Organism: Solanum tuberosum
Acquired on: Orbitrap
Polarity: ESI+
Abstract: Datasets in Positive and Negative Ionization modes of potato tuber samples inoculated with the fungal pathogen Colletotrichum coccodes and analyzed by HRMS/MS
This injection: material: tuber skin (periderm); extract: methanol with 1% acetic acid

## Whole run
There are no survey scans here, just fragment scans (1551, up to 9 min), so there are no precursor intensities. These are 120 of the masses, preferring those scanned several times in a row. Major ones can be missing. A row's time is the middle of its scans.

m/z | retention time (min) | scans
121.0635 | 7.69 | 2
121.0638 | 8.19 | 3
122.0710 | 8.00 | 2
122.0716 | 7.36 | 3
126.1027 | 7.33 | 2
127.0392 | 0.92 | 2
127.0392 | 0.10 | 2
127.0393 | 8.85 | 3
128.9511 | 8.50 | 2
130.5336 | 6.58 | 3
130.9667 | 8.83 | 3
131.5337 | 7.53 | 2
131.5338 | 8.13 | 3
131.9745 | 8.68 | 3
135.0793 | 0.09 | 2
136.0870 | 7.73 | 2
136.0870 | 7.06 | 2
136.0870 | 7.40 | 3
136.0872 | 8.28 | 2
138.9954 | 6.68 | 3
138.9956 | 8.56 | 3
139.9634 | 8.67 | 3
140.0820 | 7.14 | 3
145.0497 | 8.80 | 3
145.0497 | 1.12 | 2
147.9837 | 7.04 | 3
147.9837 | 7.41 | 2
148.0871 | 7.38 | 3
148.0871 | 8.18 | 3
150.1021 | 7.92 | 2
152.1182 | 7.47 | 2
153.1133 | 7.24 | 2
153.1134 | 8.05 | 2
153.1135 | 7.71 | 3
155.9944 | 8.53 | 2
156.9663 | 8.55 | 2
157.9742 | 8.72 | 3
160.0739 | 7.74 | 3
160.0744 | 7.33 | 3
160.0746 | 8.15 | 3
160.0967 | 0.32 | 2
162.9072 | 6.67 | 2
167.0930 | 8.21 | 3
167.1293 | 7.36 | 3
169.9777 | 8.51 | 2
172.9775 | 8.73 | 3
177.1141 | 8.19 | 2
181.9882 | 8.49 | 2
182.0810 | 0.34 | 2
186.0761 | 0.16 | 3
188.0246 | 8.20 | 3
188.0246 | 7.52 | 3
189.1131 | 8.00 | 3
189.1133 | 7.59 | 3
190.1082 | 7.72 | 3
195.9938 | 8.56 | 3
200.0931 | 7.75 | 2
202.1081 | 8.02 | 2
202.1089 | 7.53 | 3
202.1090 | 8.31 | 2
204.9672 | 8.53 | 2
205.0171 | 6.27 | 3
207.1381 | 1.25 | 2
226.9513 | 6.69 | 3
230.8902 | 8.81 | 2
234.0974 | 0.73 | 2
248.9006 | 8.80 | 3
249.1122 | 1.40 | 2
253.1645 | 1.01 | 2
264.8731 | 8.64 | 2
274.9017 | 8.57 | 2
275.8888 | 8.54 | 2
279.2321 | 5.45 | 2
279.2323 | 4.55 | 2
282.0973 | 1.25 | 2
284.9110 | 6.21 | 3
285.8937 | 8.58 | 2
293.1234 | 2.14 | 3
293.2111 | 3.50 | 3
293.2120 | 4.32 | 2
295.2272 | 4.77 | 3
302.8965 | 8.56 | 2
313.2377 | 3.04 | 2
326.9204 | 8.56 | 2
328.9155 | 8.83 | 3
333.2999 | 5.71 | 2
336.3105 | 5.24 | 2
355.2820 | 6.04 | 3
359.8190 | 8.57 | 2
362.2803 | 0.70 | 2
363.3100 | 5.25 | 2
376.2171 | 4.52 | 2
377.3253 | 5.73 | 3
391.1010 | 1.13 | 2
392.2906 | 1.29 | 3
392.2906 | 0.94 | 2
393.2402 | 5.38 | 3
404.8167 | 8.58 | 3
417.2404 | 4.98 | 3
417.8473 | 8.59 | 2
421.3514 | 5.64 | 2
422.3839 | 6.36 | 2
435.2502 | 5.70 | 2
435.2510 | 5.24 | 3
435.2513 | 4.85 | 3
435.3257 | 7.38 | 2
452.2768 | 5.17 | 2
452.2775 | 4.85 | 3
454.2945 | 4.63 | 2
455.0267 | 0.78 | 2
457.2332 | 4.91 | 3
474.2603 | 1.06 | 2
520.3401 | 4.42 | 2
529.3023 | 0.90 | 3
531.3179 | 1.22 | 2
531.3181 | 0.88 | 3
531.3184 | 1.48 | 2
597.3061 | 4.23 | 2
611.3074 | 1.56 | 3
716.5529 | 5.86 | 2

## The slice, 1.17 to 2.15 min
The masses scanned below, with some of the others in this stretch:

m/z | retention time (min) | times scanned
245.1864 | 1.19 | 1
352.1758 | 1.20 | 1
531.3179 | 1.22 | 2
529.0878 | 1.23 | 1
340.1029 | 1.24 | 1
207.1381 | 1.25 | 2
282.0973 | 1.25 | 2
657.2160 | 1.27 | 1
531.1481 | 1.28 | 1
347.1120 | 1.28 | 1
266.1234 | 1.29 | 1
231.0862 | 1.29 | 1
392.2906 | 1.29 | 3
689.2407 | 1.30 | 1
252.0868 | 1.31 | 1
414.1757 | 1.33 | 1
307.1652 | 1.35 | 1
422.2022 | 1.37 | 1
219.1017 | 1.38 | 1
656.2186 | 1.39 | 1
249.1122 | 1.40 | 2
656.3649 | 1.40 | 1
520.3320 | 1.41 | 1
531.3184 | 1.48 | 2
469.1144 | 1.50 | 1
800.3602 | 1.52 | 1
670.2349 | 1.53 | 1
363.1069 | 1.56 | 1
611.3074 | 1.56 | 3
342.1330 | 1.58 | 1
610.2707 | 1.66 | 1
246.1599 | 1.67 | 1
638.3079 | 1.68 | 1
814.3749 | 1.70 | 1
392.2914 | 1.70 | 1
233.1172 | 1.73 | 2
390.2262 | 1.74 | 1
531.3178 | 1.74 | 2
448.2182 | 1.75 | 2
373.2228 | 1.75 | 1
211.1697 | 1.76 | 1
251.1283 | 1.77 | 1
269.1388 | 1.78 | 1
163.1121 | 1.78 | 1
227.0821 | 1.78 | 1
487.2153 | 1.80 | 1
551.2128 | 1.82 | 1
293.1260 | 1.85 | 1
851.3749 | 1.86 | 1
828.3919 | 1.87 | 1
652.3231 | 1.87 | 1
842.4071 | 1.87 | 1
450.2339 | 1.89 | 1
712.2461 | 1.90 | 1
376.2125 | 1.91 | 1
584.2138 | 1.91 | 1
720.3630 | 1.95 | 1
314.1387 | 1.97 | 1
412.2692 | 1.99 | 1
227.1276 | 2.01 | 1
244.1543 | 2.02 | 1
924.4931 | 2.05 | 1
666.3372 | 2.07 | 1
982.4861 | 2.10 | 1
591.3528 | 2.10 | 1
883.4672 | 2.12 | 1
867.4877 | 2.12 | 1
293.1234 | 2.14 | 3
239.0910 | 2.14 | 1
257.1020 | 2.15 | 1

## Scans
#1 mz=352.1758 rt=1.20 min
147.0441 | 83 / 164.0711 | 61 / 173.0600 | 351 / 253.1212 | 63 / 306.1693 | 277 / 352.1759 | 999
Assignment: Best ion formula, uncertain: C18H26NO6+.
Annotated peaks: 352.1759 C18H26NO6+ (precursor) | 306.1693 C17H24NO4+ | 173.0600 C11H9O2+ | 164.0711 C9H10NO2+ | 147.0441 C9H7O2+
Ranked candidates for C18H22O6 [M+NH4]+: 11% aigialomycin D, CC1CC=CC(O)C(O)CCC=Cc2cc(O)cc(O)c2C(=O)O1 | 89% other

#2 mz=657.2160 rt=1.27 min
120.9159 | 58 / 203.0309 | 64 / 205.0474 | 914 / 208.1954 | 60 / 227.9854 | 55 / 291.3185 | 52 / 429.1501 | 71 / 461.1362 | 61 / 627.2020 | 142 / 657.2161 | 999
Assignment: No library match. Tentative formulas, best first: C28H37N2O16+, score 0.10.

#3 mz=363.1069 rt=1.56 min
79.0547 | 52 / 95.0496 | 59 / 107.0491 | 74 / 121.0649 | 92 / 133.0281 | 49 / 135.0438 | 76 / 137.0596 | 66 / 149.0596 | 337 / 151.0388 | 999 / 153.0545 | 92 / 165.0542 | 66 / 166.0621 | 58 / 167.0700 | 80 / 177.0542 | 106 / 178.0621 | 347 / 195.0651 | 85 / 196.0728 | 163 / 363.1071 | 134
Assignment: Likely formula C18H18O8 ([M+H]+, ion C18H19O8+).
Annotated peaks: 363.1071 C18H19O8+ (precursor) | 196.0728 C10H12O4+• | 195.0651 C10H11O4+ | 178.0621 C10H10O3+• | 177.0542 C10H9O3+ | 167.0700 C9H11O3+ | 165.0542 C9H9O3+ | 153.0545 C8H9O3+ | 151.0388 C8H7O3+ | 149.0596 C9H9O2+ | 137.0596 C8H9O2+ | 135.0438 C8H7O2+ | 133.0281 C8H5O2+ | 121.0649 C8H9O+ | 107.0491 C7H7O+ | 95.0496 C6H7O+ | 79.0547 C6H7+
Ranked candidates for C18H18O8 [M+H]+: 18% COc1cc(C(=O)C(CO)Oc2ccc(C(=O)O)cc2OC)ccc1O (in silico) | 82% other

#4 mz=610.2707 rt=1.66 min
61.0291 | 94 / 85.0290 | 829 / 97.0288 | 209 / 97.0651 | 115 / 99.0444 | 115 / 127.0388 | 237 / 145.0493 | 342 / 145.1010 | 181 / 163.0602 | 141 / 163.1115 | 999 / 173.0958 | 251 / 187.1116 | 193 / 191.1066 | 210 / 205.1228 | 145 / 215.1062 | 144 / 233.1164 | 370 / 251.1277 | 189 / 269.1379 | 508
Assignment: Likely formula C26H40O15 ([M+NH4]+, ion C26H44NO15+).
Annotated peaks: 269.1379 C14H21O5+ | 251.1277 C14H19O4+ | 233.1164 C14H17O3+ | 215.1062 C14H15O2+ | 205.1228 C13H17O2+ | 191.1066 C12H15O2+ | 187.1116 C13H15O+ | 173.0958 C12H13O+ | 163.1115 C11H15O+ | 163.0602 C6H11O5+ | 145.1010 C11H13+ | 145.0493 C6H9O4+ | 127.0388 C6H7O3+ | 99.0444 C5H7O2+ | 97.0651 C6H9O+ | 97.0288 C5H5O2+ | 85.0290 C4H5O2+ | 61.0291 C2H5O2+

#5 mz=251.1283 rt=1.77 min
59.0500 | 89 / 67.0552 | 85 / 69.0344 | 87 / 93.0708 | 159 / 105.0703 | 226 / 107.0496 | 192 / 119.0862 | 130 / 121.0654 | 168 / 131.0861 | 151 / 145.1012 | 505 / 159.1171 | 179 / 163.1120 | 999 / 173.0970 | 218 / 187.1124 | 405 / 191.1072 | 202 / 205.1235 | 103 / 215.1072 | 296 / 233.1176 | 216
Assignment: The ion is C14H19O4+.
Annotated peaks: 233.1176 C14H17O3+ | 215.1072 C14H15O2+ | 205.1235 C13H17O2+ | 191.1072 C12H15O2+ | 187.1124 C13H15O+ | 173.0970 C12H13O+ | 163.1120 C11H15O+ | 159.1171 C12H15+ | 145.1012 C11H13+ | 131.0861 C10H11+ | 121.0654 C8H9O+ | 119.0862 C9H11+ | 107.0496 C7H7O+ | 105.0703 C8H9+ | 93.0708 C7H9+ | 69.0344 C4H5O+ | 67.0552 C5H7+ | 59.0500 C3H7O+

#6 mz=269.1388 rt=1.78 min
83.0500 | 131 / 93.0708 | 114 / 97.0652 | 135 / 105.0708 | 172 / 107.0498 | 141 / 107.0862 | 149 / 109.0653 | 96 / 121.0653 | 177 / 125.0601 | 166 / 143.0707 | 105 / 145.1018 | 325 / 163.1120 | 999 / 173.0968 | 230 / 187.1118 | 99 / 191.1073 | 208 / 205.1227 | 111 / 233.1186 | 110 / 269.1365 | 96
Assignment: The ion is C14H21O5+.
Annotated peaks: 269.1365 C14H21O5+ (precursor) | 233.1186 C14H17O3+ | 205.1227 C13H17O2+ | 191.1073 C12H15O2+ | 187.1118 C13H15O+ | 173.0968 C12H13O+ | 163.1120 C11H15O+ | 145.1018 C11H13+ | 143.0707 C7H11O3+ | 125.0601 C7H9O2+ | 121.0653 C8H9O+ | 109.0653 C7H9O+ | 107.0862 C8H11+ | 107.0498 C7H7O+ | 105.0708 C8H9+ | 97.0652 C6H9O+ | 93.0708 C7H9+ | 83.0500 C5H7O+

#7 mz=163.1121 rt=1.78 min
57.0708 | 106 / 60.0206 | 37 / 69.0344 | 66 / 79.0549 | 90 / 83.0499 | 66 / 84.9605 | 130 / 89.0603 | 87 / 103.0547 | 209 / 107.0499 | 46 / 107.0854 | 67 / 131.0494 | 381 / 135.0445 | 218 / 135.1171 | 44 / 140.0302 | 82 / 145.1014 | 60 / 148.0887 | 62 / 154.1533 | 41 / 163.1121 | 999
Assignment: Best ion formula, uncertain: C11H15O+.

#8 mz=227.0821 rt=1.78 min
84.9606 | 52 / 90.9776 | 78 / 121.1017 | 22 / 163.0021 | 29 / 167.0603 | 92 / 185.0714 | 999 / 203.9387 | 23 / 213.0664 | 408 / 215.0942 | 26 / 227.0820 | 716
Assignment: Tentatively methyl 9H-pyrido[3,4-b]indole-3-carboxylate, COC(=O)c1cc2c(cn1)[nH]c1ccccc12 (C13H10N2O2, [M+H]+).
Annotated peaks: 227.0820 C13H11N2O2+ (precursor) | 213.0664 C12H9N2O2+ | 185.0714 C11H9N2O+ | 167.0603 C11H7N2+
Ranked candidates for C13H10N2O2 [M+H]+: 63% methyl 9H-pyrido[3,4-b]indole-3-carboxylate, COC(=O)c1cc2c(cn1)[nH]c1ccccc12 | 12% COC(=O)c1nccc2c1[nH]c1ccccc12 | 25% other

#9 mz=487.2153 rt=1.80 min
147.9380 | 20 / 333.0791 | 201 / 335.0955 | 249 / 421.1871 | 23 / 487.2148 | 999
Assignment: The ion is C21H36NaO11+. Likely class: Fatty Acyls.
Annotated peaks: 487.2148 C21H36NaO11+ (precursor) | 335.0955 C11H20NaO10+ | 333.0791 C11H18NaO10+
Ranked candidates for C21H36O11 [M+Na]+: 33% C=CC(C)(CCC=C(C)CO)OC1OC(COC2OCC(O)C(O)C2O)C(O)C(O)C1O | 11% C=CC(C)(CCC=C(C)CO)OC1OC(COC2OCC(O)(CO)C2O)C(O)C(O)C1O | 56% other

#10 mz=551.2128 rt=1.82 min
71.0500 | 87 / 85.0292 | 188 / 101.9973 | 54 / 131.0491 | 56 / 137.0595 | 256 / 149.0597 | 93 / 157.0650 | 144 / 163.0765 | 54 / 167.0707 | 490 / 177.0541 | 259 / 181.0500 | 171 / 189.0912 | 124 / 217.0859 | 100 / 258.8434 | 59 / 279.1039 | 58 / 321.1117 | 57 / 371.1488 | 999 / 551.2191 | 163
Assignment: Likely formula C27H34O12 ([M+H]+, ion C27H35O12+).
Annotated peaks: 551.2191 C27H35O12+ (precursor) | 371.1488 C21H23O6+ | 279.1039 C18H15O3+ | 217.0859 C13H13O3+ | 189.0912 C12H13O2+ | 181.0500 C9H9O4+ | 177.0541 C10H9O3+ | 167.0707 C9H11O3+ | 163.0765 C10H11O2+ | 157.0650 C11H9O+ | 149.0597 C9H9O2+ | 137.0595 C8H9O2+ | 131.0491 C9H7O+ | 85.0292 C4H5O2+ | 71.0500 C4H7O+
Ranked candidates for C27H34O12 [M+H]+: 6% COc1cc(CC2COC(=O)C2Cc2cc(OC)c(O)c(OC)c2)ccc1OC1OC(CO)C(O)C(O)C1O (in silico) | 4% COc1cc(CC2COC(=O)C2Cc2cc(OC)c(OC3OC(CO)C(O)C(O)C3O)c(OC)c2)ccc1O (in silico) | 90% other

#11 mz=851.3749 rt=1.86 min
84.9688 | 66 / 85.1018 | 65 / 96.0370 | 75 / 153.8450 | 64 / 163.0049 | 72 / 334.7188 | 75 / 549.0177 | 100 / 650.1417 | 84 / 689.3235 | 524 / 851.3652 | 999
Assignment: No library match. Formula: undetermined. Losses from the precursor: C6H10O5 to 689.3235. By mass alone: 85.1018 C6H13+.

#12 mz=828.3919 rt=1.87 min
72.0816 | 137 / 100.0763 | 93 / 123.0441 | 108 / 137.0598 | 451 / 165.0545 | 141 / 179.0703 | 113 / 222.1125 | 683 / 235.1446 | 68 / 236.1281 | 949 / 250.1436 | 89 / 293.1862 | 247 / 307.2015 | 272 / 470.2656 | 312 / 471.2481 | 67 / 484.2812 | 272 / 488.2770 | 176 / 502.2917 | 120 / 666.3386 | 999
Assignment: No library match. Formula: undetermined. Losses from the precursor: C6H10O5 to 666.3386. By mass alone: 72.0816 C4H10N+.

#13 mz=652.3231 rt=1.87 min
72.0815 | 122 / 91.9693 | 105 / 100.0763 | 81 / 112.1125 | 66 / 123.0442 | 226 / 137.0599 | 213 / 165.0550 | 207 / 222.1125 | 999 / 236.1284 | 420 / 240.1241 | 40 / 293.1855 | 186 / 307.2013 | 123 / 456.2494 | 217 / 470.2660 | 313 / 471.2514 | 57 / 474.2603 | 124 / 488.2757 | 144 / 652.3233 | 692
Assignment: Likely formula C35H45N3O9 ([M+H]+, ion C35H46N3O9+). Likely class: Phenols.
Annotated peaks: 652.3233 C35H46N3O9+ (precursor) | 488.2757 C26H38N3O6+ | 474.2603 C25H36N3O6+ | 470.2660 C26H36N3O5+ | 456.2494 C25H34N3O5+ | 307.2013 C17H27N2O3+ | 293.1855 C16H25N2O3+ | 240.1241 C12H18NO4+ | 236.1284 C13H18NO3+ | 222.1125 C12H16NO3+ | 165.0550 C9H9O3+ | 137.0599 C8H9O2+ | 123.0442 C7H7O2+ | 112.1125 C7H14N+ | 100.0763 C5H10NO+ | 72.0815 C4H10N+
Ranked candidates for C35H45N3O9 [M+H]+: 5% COc1cc(CCC(=O)NCCCCN(CCCNC(=O)CCc2ccc(O)c(O)c2)C(=O)CCc2ccc(O)c(O)c2)ccc1O (in silico) | 4% O=C(CCc1ccc(O)c(O)c1)NCCCCN(CCCNC(=O)CCc1ccc(O)c(O)c1)C(=O)CCCc1ccc(O)c(O)c1 (in silico) | 3% COc1cc(CCC(=O)N(CCCCNC(=O)CCc2ccc(O)c(O)c2)CCCNC(=O)CCc2ccc(O)c(O)c2)ccc1O (in silico) | 3% COc1cc(CCC(=O)NCCCN(CCCCNC(=O)CCc2ccc(O)c(O)c2)C(=O)CCc2ccc(O)c(O)c2)ccc1O (in silico) | 85% other

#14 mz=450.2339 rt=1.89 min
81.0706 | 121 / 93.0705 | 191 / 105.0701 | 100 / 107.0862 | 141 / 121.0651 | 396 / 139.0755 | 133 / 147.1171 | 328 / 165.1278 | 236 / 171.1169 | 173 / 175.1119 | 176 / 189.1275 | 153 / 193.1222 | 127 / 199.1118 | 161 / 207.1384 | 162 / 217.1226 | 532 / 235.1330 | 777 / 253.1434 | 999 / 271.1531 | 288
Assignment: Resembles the [M+NH4]+ spectrum of Atractyloside A (CC(C)(OC1OC(CO)C(O)C(O)C1O)C1CCC(O)(CO)C2CC(=O)C(C)(O)C2C1, m/z 466.2647); the precursor differs by -CH4. That gives C20H32O10 ([M+NH4]+). The scaffold is a hypothesis.
Annotated peaks: 253.1434 C14H21O4+ | 235.1330 C14H19O3+ | 217.1226 C14H17O2+ | 207.1384 C13H19O2+ | 199.1118 C14H15O+ | 189.1275 C13H17O+ | 175.1119 C12H15O+ | 171.1169 C13H15+ | 147.1171 C11H15+ | 121.0651 C8H9O+ | 107.0862 C8H11+ | 105.0701 C8H9+ | 93.0705 C7H9+ | 81.0706 C6H9+

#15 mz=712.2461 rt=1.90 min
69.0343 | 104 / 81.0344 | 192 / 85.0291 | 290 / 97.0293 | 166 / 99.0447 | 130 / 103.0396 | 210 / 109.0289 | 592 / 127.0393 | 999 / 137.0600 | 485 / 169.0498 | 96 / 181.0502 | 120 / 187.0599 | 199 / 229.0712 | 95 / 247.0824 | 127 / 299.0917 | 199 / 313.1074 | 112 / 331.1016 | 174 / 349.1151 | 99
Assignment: Likely formula C32H38O17 ([M+NH4]+, ion C32H42NO17+).
Annotated peaks: 349.1151 C14H21O10+ | 331.1016 C14H19O9+ | 313.1074 C18H17O5+ | 299.0917 C17H15O5+ | 247.0824 C10H15O7+ | 229.0712 C10H13O6+ | 187.0599 C8H11O5+ | 181.0502 C9H9O4+ | 169.0498 C8H9O4+ | 137.0600 C8H9O2+ | 127.0393 C6H7O3+ | 109.0289 C6H5O2+ | 103.0396 C4H7O3+ | 99.0447 C5H7O2+ | 97.0293 C5H5O2+ | 85.0291 C4H5O2+ | 81.0344 C5H5O+ | 69.0343 C4H5O+

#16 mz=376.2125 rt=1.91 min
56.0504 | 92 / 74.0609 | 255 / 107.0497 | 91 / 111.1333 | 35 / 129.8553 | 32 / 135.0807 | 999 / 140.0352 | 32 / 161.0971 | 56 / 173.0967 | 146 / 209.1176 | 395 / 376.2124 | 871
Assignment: [M+H]+ of C21H29NO5, probably CC(C)(c1ccc(OCC(O)CN)cc1)c1ccc(OCC(O)CO)cc1. Likely class: Benzene and substituted derivatives.
Annotated peaks: 376.2124 C21H30NO5+ (precursor) | 209.1176 C12H17O3+ (*C(C)(C)c1ccc(OCC(O)CO)cc1) | 173.0967 C12H13O+ | 161.0971 C11H13O+ | 135.0807 C9H11O+ | 107.0497 C7H7O+ | 74.0609 C3H8NO+ | 56.0504 C3H6N+
Ranked candidates for C21H29NO5 [M+H]+: 82% CC(C)(c1ccc(OCC(O)CN)cc1)c1ccc(OCC(O)CO)cc1 | 18% other

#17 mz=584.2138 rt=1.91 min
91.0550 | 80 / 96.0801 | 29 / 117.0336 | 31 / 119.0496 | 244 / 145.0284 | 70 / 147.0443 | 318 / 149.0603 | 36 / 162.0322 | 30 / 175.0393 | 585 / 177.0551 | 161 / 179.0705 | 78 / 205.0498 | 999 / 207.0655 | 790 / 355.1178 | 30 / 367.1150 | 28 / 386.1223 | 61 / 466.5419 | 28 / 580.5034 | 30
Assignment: Likely formula C30H30O11 ([M+NH4]+, ion C30H34NO11+).
Annotated peaks: 207.0655 C11H11O4+ | 205.0498 C11H9O4+ | 179.0705 C10H11O3+ | 177.0551 C10H9O3+ | 175.0393 C10H7O3+ | 147.0443 C9H7O2+ | 145.0284 C9H5O2+ | 119.0496 C8H7O+ | 91.0550 C7H7+
Ranked candidates for C30H30O11 [M+NH4]+: 17% COc1cc(C(Oc2ccc(C=CC(=O)O)cc2)C(CO)Oc2c(OC)cc(C=CC(=O)O)cc2OC)ccc1O (in silico) | 83% other

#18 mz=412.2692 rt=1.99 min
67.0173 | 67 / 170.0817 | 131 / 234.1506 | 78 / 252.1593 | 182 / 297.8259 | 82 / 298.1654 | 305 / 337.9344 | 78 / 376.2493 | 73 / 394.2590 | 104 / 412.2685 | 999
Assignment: Best ion formula, uncertain: C22H38NO6+.
Annotated peaks: 412.2685 C22H38NO6+ (precursor) | 394.2590 C22H36NO5+ | 376.2493 C22H34NO4+ | 298.1654 C15H24NO5+ | 252.1593 C14H22NO3+ | 234.1506 C14H20NO2+ | 170.0817 C8H12NO3+ | 67.0173 C4H3O+

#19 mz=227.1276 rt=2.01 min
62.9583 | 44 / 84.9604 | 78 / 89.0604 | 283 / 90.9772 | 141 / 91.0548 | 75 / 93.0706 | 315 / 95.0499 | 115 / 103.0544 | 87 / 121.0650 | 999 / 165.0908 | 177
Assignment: [M+H]+ of C12H18O4, probably 2-[2-(2-phenoxyethoxy)ethoxy]ethanol, OCCOCCOCCOc1ccccc1.
Annotated peaks: 165.0908 C10H13O2+ (*CCOCCOc1ccccc1) | 121.0650 C8H9O+ (*CCOc1ccccc1) | 103.0544 C8H7+ | 95.0499 C6H7O+ (*Oc1ccccc1) | 93.0706 C7H9+ | 91.0548 C7H7+ | 89.0604 C4H9O2+ (*CCOCCO)
Ranked candidates for C12H18O4 [M+H]+: 75% 2-[2-(2-phenoxyethoxy)ethoxy]ethanol, OCCOCCOCCOc1ccccc1 | 25% other

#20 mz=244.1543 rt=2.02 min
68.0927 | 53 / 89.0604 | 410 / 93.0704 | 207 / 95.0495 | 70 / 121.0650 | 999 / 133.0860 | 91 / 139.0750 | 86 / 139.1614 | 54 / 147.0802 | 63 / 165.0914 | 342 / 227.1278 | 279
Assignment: Comes out with scan 19, and together they fit one molecule, C12H18O4, as [M+H]+ there and [M+NH4]+ here. So this ion is probably C12H22NO4+.
Annotated peaks: 227.1278 C12H19O4+ | 165.0914 C10H13O2+ | 147.0802 C10H11O+ | 139.0750 C8H11O2+ | 133.0860 C6H13O3+ | 121.0650 C8H9O+ | 95.0495 C6H7O+ | 93.0704 C7H9+ | 89.0604 C4H9O2+

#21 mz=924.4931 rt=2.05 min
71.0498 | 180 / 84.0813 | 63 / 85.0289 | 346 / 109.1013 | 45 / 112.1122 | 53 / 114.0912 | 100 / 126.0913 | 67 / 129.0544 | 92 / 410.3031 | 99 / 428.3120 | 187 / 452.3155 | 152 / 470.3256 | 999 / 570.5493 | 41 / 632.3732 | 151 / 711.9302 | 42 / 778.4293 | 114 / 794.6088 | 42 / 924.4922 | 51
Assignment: Best ion formula, uncertain: C47H74NO17+.
Annotated peaks: 924.4922 C47H74NO17+ (precursor) | 452.3155 C29H42NO3+ | 129.0544 C6H9O3+ | 126.0913 C7H12NO+ | 114.0912 C6H12NO+ | 112.1122 C7H14N+ | 109.1013 C8H13+ | 85.0289 C4H5O2+ | 84.0813 C5H10N+ | 71.0498 C4H7O+

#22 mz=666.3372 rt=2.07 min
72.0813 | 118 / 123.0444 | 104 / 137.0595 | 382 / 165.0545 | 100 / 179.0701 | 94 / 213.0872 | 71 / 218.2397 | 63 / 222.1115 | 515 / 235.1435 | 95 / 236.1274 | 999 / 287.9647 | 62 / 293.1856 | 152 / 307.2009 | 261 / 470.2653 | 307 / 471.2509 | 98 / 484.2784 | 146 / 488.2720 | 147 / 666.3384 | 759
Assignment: Likely formula C36H47N3O9 ([M+H]+, ion C36H48N3O9+). Likely class: Phenols.
Annotated peaks: 666.3384 C36H48N3O9+ (precursor) | 488.2720 C33H34N3O+ | 484.2784 C34H34N3+ | 471.2509 C26H35N2O6+ | 470.2653 C26H36N3O5+ | 307.2009 C17H27N2O3+ | 293.1856 C16H25N2O3+ | 236.1274 C13H18NO3+ | 235.1435 C13H19N2O2+ | 213.0872 C9H13N2O4+ | 179.0701 C10H11O3+ | 165.0545 C9H9O3+ | 137.0595 C8H9O2+ | 123.0444 C7H7O2+ | 72.0813 C4H10N+
Ranked candidates for C36H47N3O9 [M+H]+: 8% COc1cc(CCC(=O)NCCCCN(CCCNC(=O)CCc2ccc(O)c(OC)c2)C(=O)CCc2ccc(O)c(O)c2)ccc1O (in silico) | 3% COc1cc(CCC(=O)NCCCN(CCCCNC(=O)CCc2ccc(O)c(O)c2)C(=O)CCc2ccc(O)c(OC)c2)ccc1O (in silico) | 89% other

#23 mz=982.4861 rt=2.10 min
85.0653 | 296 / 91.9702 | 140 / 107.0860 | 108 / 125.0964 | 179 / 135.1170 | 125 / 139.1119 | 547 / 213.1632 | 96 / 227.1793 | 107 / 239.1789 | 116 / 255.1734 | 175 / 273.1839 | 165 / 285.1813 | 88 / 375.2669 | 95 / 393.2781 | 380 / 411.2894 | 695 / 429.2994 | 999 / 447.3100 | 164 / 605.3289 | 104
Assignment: Likely formula C45H72O22 ([M+NH4]+, ion C45H76NO22+). Likely class: Steroids and steroid derivatives.
Annotated peaks: 447.3100 C27H43O5+ | 429.2994 C27H41O4+ | 411.2894 C27H39O3+ | 393.2781 C27H37O2+ | 375.2669 C27H35O+ | 273.1839 C18H25O2+ | 255.1734 C18H23O+ | 239.1789 C18H23+ | 227.1793 C17H23+ | 213.1632 C16H21+ | 139.1119 C9H15O+ | 135.1170 C10H15+ | 125.0964 C8H13O+ | 107.0860 C8H11+ | 85.0653 C5H9O+

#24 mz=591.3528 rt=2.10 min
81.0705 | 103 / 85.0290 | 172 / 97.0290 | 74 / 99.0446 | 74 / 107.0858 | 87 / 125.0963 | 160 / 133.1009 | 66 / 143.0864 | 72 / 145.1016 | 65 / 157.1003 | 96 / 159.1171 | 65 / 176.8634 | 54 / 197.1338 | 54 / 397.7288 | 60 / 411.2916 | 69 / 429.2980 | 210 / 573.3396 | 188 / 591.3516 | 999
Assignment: Best ion formula, uncertain: C33H51O9+.
Annotated peaks: 591.3516 C33H51O9+ (precursor) | 411.2916 C27H39O3+ | 197.1338 C15H17+ | 159.1171 C12H15+ | 145.1016 C11H13+ | 143.0864 C11H11+ | 133.1009 C10H13+ | 125.0963 C8H13O+ | 107.0858 C8H11+ | 99.0446 C5H7O2+ | 97.0290 C5H5O2+ | 85.0290 C4H5O2+ | 81.0705 C6H9+

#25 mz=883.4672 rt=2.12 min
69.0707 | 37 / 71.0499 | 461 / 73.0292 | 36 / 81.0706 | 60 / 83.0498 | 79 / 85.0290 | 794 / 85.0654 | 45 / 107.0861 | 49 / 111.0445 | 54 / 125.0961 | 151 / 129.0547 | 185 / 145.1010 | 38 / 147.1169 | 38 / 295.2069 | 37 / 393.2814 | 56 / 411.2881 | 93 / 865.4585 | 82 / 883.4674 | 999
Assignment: Best ion formula, uncertain: C45H71O17+. Another ion of the same compound would help confirm this.
Annotated peaks: 883.4674 C45H71O17+ (precursor) | 865.4585 C45H69O16+ | 411.2881 C27H39O3+ | 393.2814 C27H37O2+ | 295.2069 C21H27O+ | 147.1169 C11H15+ | 145.1010 C11H13+ | 129.0547 C6H9O3+ | 125.0961 C8H13O+ | 111.0445 C6H7O2+ | 107.0861 C8H11+ | 85.0654 C5H9O+ | 85.0290 C4H5O2+ | 83.0498 C5H7O+ | 81.0706 C6H9+ | 73.0292 C3H5O2+ | 71.0499 C4H7O+ | 69.0707 C5H9+

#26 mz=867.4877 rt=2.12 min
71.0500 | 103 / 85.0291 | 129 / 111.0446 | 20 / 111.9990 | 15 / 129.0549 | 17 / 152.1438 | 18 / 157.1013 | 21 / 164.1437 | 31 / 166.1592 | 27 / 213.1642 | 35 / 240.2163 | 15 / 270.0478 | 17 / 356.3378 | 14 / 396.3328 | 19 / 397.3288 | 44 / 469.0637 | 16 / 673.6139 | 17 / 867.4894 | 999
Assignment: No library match. Formula: undetermined. By mass alone: 166.1592 C11H20N+, 164.1437 C11H18N+, 157.1013 C12H13+, 152.1438 C10H18N+, 85.0291 C4H5O2+, 71.0500 C4H7O+.

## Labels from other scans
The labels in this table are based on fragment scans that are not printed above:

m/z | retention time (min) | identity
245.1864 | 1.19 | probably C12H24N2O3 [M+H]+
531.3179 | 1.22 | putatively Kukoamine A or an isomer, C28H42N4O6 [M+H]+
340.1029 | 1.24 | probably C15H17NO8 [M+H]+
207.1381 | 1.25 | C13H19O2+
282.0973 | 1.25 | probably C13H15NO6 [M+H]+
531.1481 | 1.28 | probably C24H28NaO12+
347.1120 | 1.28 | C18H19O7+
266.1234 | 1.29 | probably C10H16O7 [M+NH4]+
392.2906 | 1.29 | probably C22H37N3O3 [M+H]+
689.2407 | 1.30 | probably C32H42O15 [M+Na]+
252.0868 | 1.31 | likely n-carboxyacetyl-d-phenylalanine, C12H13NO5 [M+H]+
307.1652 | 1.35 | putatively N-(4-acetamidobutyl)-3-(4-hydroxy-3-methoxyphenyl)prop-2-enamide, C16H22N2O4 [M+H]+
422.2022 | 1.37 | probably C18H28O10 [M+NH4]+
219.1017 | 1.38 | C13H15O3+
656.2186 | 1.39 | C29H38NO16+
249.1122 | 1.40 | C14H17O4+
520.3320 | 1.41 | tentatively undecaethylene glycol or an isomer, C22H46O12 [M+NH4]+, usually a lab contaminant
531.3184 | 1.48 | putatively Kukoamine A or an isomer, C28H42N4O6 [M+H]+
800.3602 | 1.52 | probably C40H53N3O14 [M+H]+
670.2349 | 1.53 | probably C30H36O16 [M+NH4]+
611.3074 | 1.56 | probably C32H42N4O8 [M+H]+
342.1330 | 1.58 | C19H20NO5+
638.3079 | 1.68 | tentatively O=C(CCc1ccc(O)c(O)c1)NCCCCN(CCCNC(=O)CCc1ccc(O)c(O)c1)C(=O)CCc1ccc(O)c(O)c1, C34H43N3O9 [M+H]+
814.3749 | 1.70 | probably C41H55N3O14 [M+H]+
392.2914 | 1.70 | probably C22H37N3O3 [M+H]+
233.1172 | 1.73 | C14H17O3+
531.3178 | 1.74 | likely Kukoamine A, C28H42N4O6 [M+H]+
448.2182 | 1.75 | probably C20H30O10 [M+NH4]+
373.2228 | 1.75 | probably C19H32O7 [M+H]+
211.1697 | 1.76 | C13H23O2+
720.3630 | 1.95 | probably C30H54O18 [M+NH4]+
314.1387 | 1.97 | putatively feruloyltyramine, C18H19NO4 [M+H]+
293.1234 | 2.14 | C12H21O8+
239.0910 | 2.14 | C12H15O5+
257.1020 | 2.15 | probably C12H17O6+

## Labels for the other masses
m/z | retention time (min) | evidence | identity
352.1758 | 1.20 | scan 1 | tentatively C18H26NO6+
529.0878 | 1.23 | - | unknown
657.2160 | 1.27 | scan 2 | unknown
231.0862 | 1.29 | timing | probably [M+H-H2O]+ of the molecule that gives 266.1234 (C10H16O7)
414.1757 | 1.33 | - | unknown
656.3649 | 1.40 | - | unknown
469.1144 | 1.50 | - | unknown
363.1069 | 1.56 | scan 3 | probably C18H18O8 [M+H]+
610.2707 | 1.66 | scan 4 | probably C26H40O15 [M+NH4]+
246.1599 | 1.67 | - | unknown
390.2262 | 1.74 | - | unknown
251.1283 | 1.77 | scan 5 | C14H19O4+
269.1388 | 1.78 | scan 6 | C14H21O5+
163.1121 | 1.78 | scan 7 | tentatively C11H15O+
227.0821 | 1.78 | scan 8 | tentatively methyl 9H-pyrido[3,4-b]indole-3-carboxylate, C13H10N2O2 [M+H]+
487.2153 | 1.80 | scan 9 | C21H36NaO11+
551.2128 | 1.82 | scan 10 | probably C27H34O12 [M+H]+
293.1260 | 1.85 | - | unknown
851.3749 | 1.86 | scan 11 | unknown
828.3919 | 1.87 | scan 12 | unknown
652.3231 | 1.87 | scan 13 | probably C35H45N3O9 [M+H]+
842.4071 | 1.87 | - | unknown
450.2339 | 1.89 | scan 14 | probably C20H32O10 [M+NH4]+
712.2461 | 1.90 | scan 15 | probably C32H38O17 [M+NH4]+
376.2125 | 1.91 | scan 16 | likely CC(C)(c1ccc(OCC(O)CN)cc1)c1ccc(OCC(O)CO)cc1, C21H29NO5 [M+H]+, usually a lab contaminant
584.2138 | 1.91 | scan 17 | probably C30H30O11 [M+NH4]+
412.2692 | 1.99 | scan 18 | tentatively C22H38NO6+
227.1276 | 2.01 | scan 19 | likely 2-[2-(2-phenoxyethoxy)ethoxy]ethanol, C12H18O4 [M+H]+, usually a lab contaminant
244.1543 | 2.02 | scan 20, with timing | probably [M+NH4]+ of the molecule that gives 227.1276 (likely 2-[2-(2-phenoxyethoxy)ethoxy]ethanol), usually a lab contaminant
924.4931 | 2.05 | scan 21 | tentatively C47H74NO17+
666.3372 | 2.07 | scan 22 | probably C36H47N3O9 [M+H]+
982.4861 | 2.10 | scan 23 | probably C45H72O22 [M+NH4]+
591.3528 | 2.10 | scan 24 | tentatively C33H51O9+
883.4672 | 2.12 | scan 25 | tentatively C45H71O17+
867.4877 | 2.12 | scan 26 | unknown

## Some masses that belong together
- At 1.29 min, 2 masses probably come from one molecule, C10H16O7: 266.1234 [M+NH4]+ and 231.0862 [M+H-H2O]+.
- At 2.01 min, 2 masses probably come from one molecule, likely 2-[2-(2-phenoxyethoxy)ethoxy]ethanol (C12H18O4), usually a lab contaminant: 227.1276 [M+H]+ and 244.1543 [M+NH4]+.